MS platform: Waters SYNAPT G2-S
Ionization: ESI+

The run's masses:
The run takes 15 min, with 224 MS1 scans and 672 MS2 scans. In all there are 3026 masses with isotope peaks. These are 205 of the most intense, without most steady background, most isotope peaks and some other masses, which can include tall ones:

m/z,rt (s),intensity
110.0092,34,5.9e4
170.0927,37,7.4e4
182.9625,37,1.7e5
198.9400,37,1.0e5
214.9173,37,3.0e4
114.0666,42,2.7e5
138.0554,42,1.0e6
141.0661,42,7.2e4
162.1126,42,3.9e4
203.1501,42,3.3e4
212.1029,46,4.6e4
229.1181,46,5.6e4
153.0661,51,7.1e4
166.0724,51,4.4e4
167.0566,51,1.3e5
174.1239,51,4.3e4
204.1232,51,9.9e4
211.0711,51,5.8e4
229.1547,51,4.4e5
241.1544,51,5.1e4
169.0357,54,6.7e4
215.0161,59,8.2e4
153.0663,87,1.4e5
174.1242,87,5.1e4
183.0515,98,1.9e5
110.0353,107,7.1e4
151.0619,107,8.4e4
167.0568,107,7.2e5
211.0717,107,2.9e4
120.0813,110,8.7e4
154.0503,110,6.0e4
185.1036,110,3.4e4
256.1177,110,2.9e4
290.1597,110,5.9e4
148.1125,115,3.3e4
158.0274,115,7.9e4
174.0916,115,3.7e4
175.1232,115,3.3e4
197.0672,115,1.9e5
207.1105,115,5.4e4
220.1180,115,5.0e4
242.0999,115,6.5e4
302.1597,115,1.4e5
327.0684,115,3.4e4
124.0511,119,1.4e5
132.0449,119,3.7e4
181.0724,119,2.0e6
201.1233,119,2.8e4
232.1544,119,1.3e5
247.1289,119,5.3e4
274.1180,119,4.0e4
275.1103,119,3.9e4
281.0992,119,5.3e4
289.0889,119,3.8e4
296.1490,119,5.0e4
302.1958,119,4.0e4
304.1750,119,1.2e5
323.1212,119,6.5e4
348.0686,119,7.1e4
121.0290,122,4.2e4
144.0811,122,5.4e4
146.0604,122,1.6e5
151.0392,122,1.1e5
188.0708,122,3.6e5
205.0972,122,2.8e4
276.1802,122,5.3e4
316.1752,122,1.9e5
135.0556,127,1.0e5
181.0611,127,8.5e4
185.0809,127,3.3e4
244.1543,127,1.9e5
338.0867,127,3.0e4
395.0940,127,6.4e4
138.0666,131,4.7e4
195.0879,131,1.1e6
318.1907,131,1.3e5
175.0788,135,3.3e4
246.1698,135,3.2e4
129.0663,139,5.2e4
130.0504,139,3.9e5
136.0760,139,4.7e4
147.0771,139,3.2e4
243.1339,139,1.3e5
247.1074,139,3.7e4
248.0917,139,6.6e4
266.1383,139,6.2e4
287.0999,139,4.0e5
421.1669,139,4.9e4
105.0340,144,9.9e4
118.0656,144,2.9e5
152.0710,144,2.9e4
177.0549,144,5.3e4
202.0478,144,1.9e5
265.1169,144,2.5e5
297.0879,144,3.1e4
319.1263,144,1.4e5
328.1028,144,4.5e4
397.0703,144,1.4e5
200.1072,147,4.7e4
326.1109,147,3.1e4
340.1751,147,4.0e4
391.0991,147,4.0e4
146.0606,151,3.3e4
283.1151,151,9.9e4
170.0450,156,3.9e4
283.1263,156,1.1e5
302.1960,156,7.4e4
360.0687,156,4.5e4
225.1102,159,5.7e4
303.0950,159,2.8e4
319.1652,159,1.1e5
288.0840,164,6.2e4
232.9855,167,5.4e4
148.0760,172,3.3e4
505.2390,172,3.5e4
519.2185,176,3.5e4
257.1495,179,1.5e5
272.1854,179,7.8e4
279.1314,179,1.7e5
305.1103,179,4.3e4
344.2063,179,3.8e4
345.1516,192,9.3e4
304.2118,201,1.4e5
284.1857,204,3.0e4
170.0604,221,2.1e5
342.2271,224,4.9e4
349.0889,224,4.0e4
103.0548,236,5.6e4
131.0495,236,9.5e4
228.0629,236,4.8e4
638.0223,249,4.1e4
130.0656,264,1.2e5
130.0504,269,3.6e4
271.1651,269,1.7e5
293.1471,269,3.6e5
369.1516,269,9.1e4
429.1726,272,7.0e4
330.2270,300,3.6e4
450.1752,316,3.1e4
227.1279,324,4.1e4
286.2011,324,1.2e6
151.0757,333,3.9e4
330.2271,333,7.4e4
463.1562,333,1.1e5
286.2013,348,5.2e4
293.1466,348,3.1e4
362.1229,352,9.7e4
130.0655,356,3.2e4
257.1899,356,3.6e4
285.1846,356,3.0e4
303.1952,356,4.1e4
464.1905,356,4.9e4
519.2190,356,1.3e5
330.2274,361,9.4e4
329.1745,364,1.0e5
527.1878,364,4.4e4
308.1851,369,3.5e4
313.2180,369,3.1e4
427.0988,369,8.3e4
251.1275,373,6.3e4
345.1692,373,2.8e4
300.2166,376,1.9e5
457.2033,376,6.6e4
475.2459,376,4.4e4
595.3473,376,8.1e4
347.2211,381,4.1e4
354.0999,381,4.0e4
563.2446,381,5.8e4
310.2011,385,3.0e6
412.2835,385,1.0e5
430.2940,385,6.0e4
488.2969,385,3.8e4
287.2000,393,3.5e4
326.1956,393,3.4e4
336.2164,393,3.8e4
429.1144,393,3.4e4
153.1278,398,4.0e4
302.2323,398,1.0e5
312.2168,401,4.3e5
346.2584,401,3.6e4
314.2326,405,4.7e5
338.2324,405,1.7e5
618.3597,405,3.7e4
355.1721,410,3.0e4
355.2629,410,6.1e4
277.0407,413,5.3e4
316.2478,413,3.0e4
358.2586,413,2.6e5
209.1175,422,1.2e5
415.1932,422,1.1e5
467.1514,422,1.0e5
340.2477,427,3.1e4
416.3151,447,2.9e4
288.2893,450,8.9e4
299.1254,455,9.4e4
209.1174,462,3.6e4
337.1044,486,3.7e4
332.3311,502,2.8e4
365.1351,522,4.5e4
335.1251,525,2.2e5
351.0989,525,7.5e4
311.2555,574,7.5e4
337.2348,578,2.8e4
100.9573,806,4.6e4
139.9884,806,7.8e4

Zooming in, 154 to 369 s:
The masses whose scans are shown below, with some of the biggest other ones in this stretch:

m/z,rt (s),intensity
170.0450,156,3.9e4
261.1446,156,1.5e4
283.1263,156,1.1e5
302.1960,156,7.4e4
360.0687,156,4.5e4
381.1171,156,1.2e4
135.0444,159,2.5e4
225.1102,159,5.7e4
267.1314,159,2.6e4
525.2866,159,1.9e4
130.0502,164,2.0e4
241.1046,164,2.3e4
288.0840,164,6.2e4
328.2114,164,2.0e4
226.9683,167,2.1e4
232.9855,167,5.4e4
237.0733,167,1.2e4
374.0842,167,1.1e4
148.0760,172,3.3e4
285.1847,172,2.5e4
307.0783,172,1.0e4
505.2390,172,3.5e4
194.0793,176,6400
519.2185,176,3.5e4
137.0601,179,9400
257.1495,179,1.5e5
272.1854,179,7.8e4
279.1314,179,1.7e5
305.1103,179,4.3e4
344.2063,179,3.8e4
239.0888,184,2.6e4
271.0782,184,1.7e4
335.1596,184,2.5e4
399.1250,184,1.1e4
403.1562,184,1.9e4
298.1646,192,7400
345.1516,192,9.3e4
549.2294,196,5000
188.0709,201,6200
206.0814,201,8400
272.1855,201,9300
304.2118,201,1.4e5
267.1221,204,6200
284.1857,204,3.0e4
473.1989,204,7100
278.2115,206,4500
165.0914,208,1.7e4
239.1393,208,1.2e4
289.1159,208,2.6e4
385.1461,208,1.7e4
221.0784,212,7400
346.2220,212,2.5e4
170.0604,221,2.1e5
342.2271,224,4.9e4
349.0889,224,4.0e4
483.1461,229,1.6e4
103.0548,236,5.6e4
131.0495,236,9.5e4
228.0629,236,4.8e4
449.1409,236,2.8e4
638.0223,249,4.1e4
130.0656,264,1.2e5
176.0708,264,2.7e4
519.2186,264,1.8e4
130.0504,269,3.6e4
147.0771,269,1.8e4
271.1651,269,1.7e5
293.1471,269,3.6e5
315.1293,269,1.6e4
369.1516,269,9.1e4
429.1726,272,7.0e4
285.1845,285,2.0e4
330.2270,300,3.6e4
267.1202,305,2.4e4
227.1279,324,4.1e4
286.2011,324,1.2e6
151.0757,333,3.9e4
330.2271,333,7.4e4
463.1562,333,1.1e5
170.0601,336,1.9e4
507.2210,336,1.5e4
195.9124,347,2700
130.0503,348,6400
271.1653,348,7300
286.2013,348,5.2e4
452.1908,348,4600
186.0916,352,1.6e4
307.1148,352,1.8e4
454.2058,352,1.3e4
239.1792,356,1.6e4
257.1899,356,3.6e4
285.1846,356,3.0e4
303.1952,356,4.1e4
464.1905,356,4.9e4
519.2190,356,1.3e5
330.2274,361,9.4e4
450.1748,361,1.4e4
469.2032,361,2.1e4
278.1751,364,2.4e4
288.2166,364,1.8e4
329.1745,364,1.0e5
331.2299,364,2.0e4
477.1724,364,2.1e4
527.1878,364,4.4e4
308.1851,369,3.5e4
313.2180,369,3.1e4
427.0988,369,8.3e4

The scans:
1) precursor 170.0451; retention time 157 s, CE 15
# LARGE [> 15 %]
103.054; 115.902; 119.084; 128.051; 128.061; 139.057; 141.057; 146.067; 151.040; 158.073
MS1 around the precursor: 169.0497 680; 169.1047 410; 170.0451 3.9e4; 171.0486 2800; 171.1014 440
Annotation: Tentative composition C7H8NO4+. A better scan would help confirm this. Much of the strong signal is not assigned to this ion.

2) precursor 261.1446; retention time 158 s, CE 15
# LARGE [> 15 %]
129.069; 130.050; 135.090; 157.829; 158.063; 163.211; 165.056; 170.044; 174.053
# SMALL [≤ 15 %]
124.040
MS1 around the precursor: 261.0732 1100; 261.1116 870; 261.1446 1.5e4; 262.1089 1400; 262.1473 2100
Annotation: Composition C11H21N2O5+; not identified further. A better scan would help confirm this. Much of the strong signal is not assigned to this ion.

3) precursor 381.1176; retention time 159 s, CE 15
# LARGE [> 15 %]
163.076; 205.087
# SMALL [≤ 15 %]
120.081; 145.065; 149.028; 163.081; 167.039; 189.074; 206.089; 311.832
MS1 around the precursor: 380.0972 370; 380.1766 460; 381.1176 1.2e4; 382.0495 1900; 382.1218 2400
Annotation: Tentative composition C18H21O9+. (p = 0.83).
Assigned peaks:
  163.076 = C10H11O2+
  205.087 = C12H13O3+ (C6H8O6 lost)

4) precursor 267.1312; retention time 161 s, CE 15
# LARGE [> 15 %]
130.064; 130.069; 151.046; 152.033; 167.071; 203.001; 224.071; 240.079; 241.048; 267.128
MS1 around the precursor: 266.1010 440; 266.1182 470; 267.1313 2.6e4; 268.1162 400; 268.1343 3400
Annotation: Tentative composition C11H20N2NaO4+. A better scan would help confirm this. Much of the strong signal is not assigned to this ion.

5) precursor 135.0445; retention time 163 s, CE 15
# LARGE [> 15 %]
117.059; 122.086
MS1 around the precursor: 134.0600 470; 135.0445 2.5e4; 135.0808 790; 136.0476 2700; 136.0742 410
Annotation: Tentative composition C8H7O2+. A better scan would help confirm this. Much of the strong signal is not assigned to this ion.

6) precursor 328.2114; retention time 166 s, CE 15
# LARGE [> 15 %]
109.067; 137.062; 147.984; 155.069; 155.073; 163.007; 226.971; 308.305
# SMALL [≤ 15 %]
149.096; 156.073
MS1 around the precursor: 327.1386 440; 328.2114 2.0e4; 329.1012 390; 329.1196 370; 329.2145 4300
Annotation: No confident formula. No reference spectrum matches.

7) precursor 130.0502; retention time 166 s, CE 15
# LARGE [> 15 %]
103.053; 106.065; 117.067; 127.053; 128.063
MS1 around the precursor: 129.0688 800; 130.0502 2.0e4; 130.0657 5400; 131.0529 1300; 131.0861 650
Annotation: Tentative composition C5H8NO3+. Much of the strong signal is not assigned to this ion.

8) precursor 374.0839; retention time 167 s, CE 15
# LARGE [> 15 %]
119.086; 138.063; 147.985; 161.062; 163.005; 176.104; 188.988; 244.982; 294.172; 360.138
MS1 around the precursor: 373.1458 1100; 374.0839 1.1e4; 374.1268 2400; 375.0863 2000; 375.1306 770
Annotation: Fragments with one fitting formula: 119.086 C9H11+. Candidate ion formulas, none certain: C14H20N3O5S2+ 0.08. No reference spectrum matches.

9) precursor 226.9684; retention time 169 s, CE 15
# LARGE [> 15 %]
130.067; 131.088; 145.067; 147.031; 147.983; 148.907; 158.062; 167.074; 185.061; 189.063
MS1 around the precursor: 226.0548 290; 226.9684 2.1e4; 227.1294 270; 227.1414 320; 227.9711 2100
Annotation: No confident formula. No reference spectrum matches.

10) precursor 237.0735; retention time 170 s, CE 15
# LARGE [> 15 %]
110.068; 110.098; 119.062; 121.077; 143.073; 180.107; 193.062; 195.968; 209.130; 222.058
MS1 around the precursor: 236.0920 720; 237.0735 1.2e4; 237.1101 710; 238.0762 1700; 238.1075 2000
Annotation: No confident formula. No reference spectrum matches.

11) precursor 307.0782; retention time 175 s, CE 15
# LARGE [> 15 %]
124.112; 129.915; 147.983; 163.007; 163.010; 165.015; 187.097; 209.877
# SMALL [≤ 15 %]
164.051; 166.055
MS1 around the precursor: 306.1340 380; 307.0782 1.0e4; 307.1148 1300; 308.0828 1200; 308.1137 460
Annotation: No confident formula. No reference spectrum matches.

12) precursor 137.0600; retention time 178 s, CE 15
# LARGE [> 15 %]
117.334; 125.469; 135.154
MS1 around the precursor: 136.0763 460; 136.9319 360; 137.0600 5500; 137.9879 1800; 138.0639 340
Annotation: Tentative composition C8H9O2+. May be an in-source fragment. Much of the strong signal is not assigned to this ion.

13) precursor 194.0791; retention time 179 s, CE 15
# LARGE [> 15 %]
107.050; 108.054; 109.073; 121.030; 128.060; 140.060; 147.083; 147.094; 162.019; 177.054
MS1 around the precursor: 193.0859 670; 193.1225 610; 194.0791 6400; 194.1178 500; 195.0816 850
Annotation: No confident formula. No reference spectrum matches.

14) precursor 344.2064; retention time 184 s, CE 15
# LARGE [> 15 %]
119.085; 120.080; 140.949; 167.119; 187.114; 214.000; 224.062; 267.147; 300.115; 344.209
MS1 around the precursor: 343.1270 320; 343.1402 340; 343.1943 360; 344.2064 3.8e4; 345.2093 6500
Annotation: Tentative composition C17H30NO6+. A better scan would help confirm this. Much of the strong signal is not assigned to this ion.

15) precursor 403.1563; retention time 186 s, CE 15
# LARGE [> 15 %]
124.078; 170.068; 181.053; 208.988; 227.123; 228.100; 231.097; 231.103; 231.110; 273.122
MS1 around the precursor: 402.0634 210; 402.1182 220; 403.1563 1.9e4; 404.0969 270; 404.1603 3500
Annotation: Composition C16H28NaO10+; not identified further. A better scan would help confirm this. Much of the strong signal is not assigned to this ion.

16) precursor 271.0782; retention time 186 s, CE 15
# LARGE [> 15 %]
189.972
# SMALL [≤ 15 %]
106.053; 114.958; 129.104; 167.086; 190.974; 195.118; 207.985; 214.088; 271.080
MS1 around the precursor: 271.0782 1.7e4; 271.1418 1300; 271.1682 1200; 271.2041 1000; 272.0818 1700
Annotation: Fragments with one fitting formula: 129.104 C6H13N2O+. No confident formula. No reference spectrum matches.

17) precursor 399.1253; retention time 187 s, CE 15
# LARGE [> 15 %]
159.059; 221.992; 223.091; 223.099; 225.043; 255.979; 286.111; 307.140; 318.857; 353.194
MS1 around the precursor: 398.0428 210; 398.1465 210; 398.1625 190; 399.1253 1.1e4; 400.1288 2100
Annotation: Tentative composition C16H24NaO10+. The call may need more than this one scan. Much of the strong signal is not assigned to this ion.

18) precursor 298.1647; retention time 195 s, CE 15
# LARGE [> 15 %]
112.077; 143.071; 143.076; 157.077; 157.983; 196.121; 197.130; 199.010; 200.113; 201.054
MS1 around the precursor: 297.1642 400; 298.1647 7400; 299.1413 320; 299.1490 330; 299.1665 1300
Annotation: Tentative composition C15H24NO5+. A better scan would help confirm this. Much of the strong signal is not assigned to this ion.

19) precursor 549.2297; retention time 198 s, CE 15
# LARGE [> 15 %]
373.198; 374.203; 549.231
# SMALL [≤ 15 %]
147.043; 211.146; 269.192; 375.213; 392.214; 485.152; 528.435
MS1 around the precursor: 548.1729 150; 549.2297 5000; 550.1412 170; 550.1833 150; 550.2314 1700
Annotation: Tentative composition C26H38NaO11+. (p = 0.84).
Assigned peaks:
  373.198 = C20H30NaO5+ (C6H8O6 lost)
  549.231 = C26H38NaO11+ precursor

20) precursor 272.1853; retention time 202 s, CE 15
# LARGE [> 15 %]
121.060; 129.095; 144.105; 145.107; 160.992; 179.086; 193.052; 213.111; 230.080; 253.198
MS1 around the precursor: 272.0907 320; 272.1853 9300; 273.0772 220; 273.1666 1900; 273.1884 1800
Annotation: Losses from the precursor: C3H9N to 213.111. No confident formula. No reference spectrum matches.

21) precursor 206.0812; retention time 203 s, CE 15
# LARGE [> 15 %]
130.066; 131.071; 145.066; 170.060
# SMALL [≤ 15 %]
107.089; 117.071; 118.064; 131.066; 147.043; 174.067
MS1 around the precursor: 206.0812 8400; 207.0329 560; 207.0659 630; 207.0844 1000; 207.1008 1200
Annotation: Tentative composition C11H12NO3+. (p = 0.87). Likely class: Indoles and derivatives.
Assigned peaks:
  117.071 = C9H9+ (C2H3NO3 lost)
  130.066 = C9H8N+ (C2H4O3 lost)
  145.066 = C10H9O+ (CH3NO2 lost)
  147.043 = C9H7O2+ (C2H5NO lost)
  170.060 = C11H8NO+ (2 H2O lost)
Structure candidates for C11H11NO3 [M+H]+, most likely first:
  Indolelactic acid, O=C(O)C(O)Cc1c[nH]c2ccccc12: 0.34
  none of these: 0.66

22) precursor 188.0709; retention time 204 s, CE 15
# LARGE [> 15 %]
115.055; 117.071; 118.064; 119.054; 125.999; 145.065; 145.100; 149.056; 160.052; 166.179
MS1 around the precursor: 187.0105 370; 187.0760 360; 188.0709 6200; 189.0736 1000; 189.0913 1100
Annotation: Tentative composition C11H10NO2+.

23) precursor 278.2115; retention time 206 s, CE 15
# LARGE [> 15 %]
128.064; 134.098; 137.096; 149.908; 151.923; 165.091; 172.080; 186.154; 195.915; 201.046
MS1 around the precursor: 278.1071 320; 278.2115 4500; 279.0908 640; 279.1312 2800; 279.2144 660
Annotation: Tentative composition C17H28NO2+. Much of the strong signal is not assigned to this ion.

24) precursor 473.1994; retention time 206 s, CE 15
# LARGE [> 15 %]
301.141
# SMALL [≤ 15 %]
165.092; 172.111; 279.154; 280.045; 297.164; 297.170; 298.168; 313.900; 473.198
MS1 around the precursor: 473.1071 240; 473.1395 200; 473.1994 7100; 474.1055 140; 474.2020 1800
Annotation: Tentative composition C20H34NaO11+. A better scan would help confirm this.

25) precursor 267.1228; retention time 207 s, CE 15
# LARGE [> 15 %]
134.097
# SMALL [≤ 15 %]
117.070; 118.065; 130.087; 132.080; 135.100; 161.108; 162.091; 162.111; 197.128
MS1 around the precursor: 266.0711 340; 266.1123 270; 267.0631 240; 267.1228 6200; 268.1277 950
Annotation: Tentative composition C14H19O5+. A better scan would help confirm this. Much of the strong signal is not assigned to this ion.

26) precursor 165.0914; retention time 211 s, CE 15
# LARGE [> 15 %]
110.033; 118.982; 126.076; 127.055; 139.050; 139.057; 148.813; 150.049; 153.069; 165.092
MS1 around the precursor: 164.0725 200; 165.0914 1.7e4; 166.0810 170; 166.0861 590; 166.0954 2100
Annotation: Tentative composition C10H13O2+. Much of the strong signal is not assigned to this ion.

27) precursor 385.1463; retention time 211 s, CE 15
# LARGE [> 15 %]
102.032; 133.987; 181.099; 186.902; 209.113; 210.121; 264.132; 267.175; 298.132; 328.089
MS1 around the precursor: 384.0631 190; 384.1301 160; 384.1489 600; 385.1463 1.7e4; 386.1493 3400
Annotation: Composition C16H26NaO9+; not identified further. A better scan would help confirm this. Much of the strong signal is not assigned to this ion.

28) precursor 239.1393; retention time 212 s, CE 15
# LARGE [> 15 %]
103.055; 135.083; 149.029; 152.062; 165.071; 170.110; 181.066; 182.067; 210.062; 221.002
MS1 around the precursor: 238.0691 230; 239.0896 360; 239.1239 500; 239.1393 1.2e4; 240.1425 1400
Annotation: Composition C12H19N2O3+; not identified further. A better scan would help confirm this. Much of the strong signal is not assigned to this ion.

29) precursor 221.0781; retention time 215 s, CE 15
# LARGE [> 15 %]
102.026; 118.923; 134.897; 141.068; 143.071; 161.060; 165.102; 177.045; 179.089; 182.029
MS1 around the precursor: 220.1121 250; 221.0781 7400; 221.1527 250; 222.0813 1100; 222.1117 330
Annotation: Tentative composition C10H14NaO4+. Another ion of the same compound would help confirm this. Much of the strong signal is not assigned to this ion.

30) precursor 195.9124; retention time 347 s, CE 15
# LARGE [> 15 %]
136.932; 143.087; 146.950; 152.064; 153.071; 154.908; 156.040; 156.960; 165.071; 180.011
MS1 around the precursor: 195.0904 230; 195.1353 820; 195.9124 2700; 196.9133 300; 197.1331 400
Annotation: No confident formula. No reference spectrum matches.

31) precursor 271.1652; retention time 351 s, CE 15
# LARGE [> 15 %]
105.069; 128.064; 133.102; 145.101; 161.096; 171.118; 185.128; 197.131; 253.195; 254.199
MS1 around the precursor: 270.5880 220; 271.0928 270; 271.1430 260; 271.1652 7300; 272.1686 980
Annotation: Tentative composition C13H23N2O4+. A better scan would help confirm this. Much of the strong signal is not assigned to this ion.

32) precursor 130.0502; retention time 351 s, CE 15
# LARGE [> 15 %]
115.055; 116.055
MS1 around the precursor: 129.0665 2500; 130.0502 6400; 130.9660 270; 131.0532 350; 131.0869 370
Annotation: Composition C5H8NO3+; not identified further. A better scan would help confirm this. Much of the strong signal is not assigned to this ion.

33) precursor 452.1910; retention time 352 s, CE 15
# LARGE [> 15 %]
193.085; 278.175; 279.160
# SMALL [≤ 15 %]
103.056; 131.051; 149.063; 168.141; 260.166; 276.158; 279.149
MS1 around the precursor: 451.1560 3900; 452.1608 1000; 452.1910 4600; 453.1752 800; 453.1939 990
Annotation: Tentative composition C22H30NO9+. (p = 0.53).
Assigned peaks:
  193.085 = C11H13O3+
  260.166 = C16H22NO2+ (C6H8O7 lost)
  276.158 = C16H22NO3+ (C6H8O6 lost)
  278.175 = C16H24NO3+ (C6H6O6 lost)
  279.160 = C16H23O4+ (C6H7NO5 lost)

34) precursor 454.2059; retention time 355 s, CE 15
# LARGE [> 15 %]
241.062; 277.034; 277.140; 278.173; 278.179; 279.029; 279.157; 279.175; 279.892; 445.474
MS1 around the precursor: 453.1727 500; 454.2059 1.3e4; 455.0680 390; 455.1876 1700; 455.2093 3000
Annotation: Likely formula C22H31NO9 ([M+H]+, ion C22H32NO9+). A better scan would help confirm this. (p = 0.89).
Assigned peaks:
  279.157 = C16H23O4+ (C6H9NO5 lost)
Structure candidates for C22H31NO9 [M+H]+, most likely first:
  O=C(O)C1OC(Oc2cc(CCCCC(=O)N3CCCCC3)ccc2O)C(O)C(O)C1O (in silico): 0.07
  O=C(O)C1OC(Oc2ccc(CCCCC(=O)N3CCCCC3)cc2O)C(O)C(O)C1O (in silico): 0.07
  none of these: 0.86

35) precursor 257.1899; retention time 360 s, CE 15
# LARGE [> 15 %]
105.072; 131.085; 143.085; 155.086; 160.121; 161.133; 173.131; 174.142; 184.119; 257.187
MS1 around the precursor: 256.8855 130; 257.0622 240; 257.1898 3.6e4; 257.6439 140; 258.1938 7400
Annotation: Fragments with one fitting formula: 161.133 C12H17+, 155.086 C12H11+, 131.085 C10H11+. No confident formula. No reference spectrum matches.

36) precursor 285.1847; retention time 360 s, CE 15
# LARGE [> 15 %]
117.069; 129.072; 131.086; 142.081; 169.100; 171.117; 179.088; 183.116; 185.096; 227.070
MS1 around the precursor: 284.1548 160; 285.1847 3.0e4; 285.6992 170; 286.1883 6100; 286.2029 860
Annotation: Tentative composition C19H25O2+. Much of the strong signal is not assigned to this ion.

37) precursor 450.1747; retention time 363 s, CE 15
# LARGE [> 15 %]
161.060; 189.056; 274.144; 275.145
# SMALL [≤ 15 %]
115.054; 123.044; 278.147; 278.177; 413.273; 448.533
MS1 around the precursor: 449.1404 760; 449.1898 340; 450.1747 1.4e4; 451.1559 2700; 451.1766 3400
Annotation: Composition C22H28NO9+; not identified further. A better scan would help confirm this. (p = 0.90).
Assigned peaks:
  115.054 = C9H7+
  123.044 = C7H7O2+
  161.060 = C10H9O2+
  189.056 = C11H9O3+
  274.144 = C16H20NO3+ (C6H8O6 lost)
  278.177 = C16H24NO3+ (C6H4O6 lost)

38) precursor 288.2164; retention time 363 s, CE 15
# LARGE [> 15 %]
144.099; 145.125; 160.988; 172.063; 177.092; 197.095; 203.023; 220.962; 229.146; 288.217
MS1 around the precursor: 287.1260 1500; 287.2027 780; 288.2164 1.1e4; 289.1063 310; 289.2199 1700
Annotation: Tentative composition C15H30NO4+. A better scan would help confirm this. Much of the strong signal is not assigned to this ion.

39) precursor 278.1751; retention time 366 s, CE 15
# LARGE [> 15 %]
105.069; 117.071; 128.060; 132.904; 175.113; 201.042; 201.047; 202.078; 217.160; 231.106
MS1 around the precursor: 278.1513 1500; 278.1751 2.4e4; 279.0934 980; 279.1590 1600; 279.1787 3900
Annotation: Tentative composition C16H24NO3+. Much of the strong signal is not assigned to this ion.

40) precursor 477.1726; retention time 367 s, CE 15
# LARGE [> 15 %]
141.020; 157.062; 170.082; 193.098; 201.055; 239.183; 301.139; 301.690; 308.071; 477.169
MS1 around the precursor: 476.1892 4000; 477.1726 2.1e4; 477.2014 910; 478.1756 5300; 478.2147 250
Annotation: Losses from the precursor: C6H8O6 to 301.139. No confident formula. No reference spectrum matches.

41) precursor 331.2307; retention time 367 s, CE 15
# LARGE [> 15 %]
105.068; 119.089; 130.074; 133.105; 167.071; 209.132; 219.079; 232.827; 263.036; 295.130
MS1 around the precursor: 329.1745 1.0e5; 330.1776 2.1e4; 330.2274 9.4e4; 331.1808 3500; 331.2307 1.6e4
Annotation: Tentative composition C17H32NO5+. The selected precursor is its M+1 isotope peak.

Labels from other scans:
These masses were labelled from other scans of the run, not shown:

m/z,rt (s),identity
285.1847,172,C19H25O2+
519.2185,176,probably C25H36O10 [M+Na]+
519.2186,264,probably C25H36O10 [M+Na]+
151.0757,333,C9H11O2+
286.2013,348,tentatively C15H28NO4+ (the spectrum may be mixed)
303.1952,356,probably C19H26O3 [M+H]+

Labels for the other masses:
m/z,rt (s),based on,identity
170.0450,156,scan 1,tentatively C7H8NO4+ (the spectrum may be mixed)
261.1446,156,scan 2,probably C11H21N2O5+ (the spectrum may be mixed)
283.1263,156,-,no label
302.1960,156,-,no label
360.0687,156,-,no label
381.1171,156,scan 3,tentatively C18H21O9+
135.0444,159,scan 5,tentatively C8H7O2+ (the spectrum may be mixed)
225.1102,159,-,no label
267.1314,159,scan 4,tentatively C11H20N2NaO4+ (the spectrum may be mixed)
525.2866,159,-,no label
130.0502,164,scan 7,tentatively C5H8NO3+ (the spectrum may be mixed)
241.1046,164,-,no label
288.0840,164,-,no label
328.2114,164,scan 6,no label
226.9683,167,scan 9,no label
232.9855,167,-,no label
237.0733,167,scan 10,no label
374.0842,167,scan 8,no label
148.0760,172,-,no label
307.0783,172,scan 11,no label
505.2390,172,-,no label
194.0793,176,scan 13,no label
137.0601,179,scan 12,tentatively C8H9O2+ (the spectrum may be mixed)
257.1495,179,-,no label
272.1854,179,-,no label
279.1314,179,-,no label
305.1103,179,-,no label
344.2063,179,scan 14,tentatively C17H30NO6+ (the spectrum may be mixed)
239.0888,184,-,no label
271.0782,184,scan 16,no label
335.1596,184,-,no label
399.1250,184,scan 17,tentatively C16H24NaO10+ (the spectrum may be mixed)
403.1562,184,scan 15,probably C16H28NaO10+ (the spectrum may be mixed)
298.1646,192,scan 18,tentatively C15H24NO5+ (the spectrum may be mixed)
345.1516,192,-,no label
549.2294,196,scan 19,tentatively C26H38NaO11+
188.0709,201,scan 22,tentatively C11H10NO2+
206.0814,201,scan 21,tentatively C11H12NO3+
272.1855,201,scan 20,no label
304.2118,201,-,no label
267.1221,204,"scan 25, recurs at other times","tentatively C14H19O5+ (the spectrum may be mixed) (perhaps background, or a peak's tail)"
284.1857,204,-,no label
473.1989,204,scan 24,tentatively C20H34NaO11+
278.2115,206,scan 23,tentatively C17H28NO2+ (the spectrum may be mixed)
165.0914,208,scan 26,tentatively C10H13O2+ (the spectrum may be mixed)
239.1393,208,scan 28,probably C12H19N2O3+ (the spectrum may be mixed)
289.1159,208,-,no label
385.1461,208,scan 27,probably C16H26NaO9+ (the spectrum may be mixed)
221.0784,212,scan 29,tentatively C10H14NaO4+ (the spectrum may be mixed)
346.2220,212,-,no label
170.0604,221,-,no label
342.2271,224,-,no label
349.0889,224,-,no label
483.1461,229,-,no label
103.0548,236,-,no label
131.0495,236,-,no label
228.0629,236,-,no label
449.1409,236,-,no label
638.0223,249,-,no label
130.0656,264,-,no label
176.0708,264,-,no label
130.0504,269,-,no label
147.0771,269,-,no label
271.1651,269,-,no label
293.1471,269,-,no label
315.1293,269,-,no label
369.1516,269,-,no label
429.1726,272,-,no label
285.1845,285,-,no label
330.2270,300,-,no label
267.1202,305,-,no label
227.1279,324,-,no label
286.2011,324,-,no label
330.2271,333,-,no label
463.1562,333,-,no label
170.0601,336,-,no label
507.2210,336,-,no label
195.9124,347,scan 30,no label
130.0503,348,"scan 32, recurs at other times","probably C5H8NO3+ (the spectrum may be mixed) (perhaps background, or a peak's tail)"
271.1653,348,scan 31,tentatively C13H23N2O4+ (the spectrum may be mixed)
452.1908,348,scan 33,tentatively C22H30NO9+
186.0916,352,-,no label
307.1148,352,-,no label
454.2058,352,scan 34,probably C22H31NO9 [M+H]+
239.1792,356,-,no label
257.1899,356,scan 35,no label
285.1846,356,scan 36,tentatively C19H25O2+ (the spectrum may be mixed)
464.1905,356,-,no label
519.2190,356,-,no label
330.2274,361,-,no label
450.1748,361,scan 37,probably C22H28NO9+
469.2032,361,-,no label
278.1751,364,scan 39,tentatively C16H24NO3+ (the spectrum may be mixed)
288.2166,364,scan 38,tentatively C15H30NO4+ (the spectrum may be mixed)
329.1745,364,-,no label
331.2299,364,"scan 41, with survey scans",probably an isotope peak of 330.2274
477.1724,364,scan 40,no label
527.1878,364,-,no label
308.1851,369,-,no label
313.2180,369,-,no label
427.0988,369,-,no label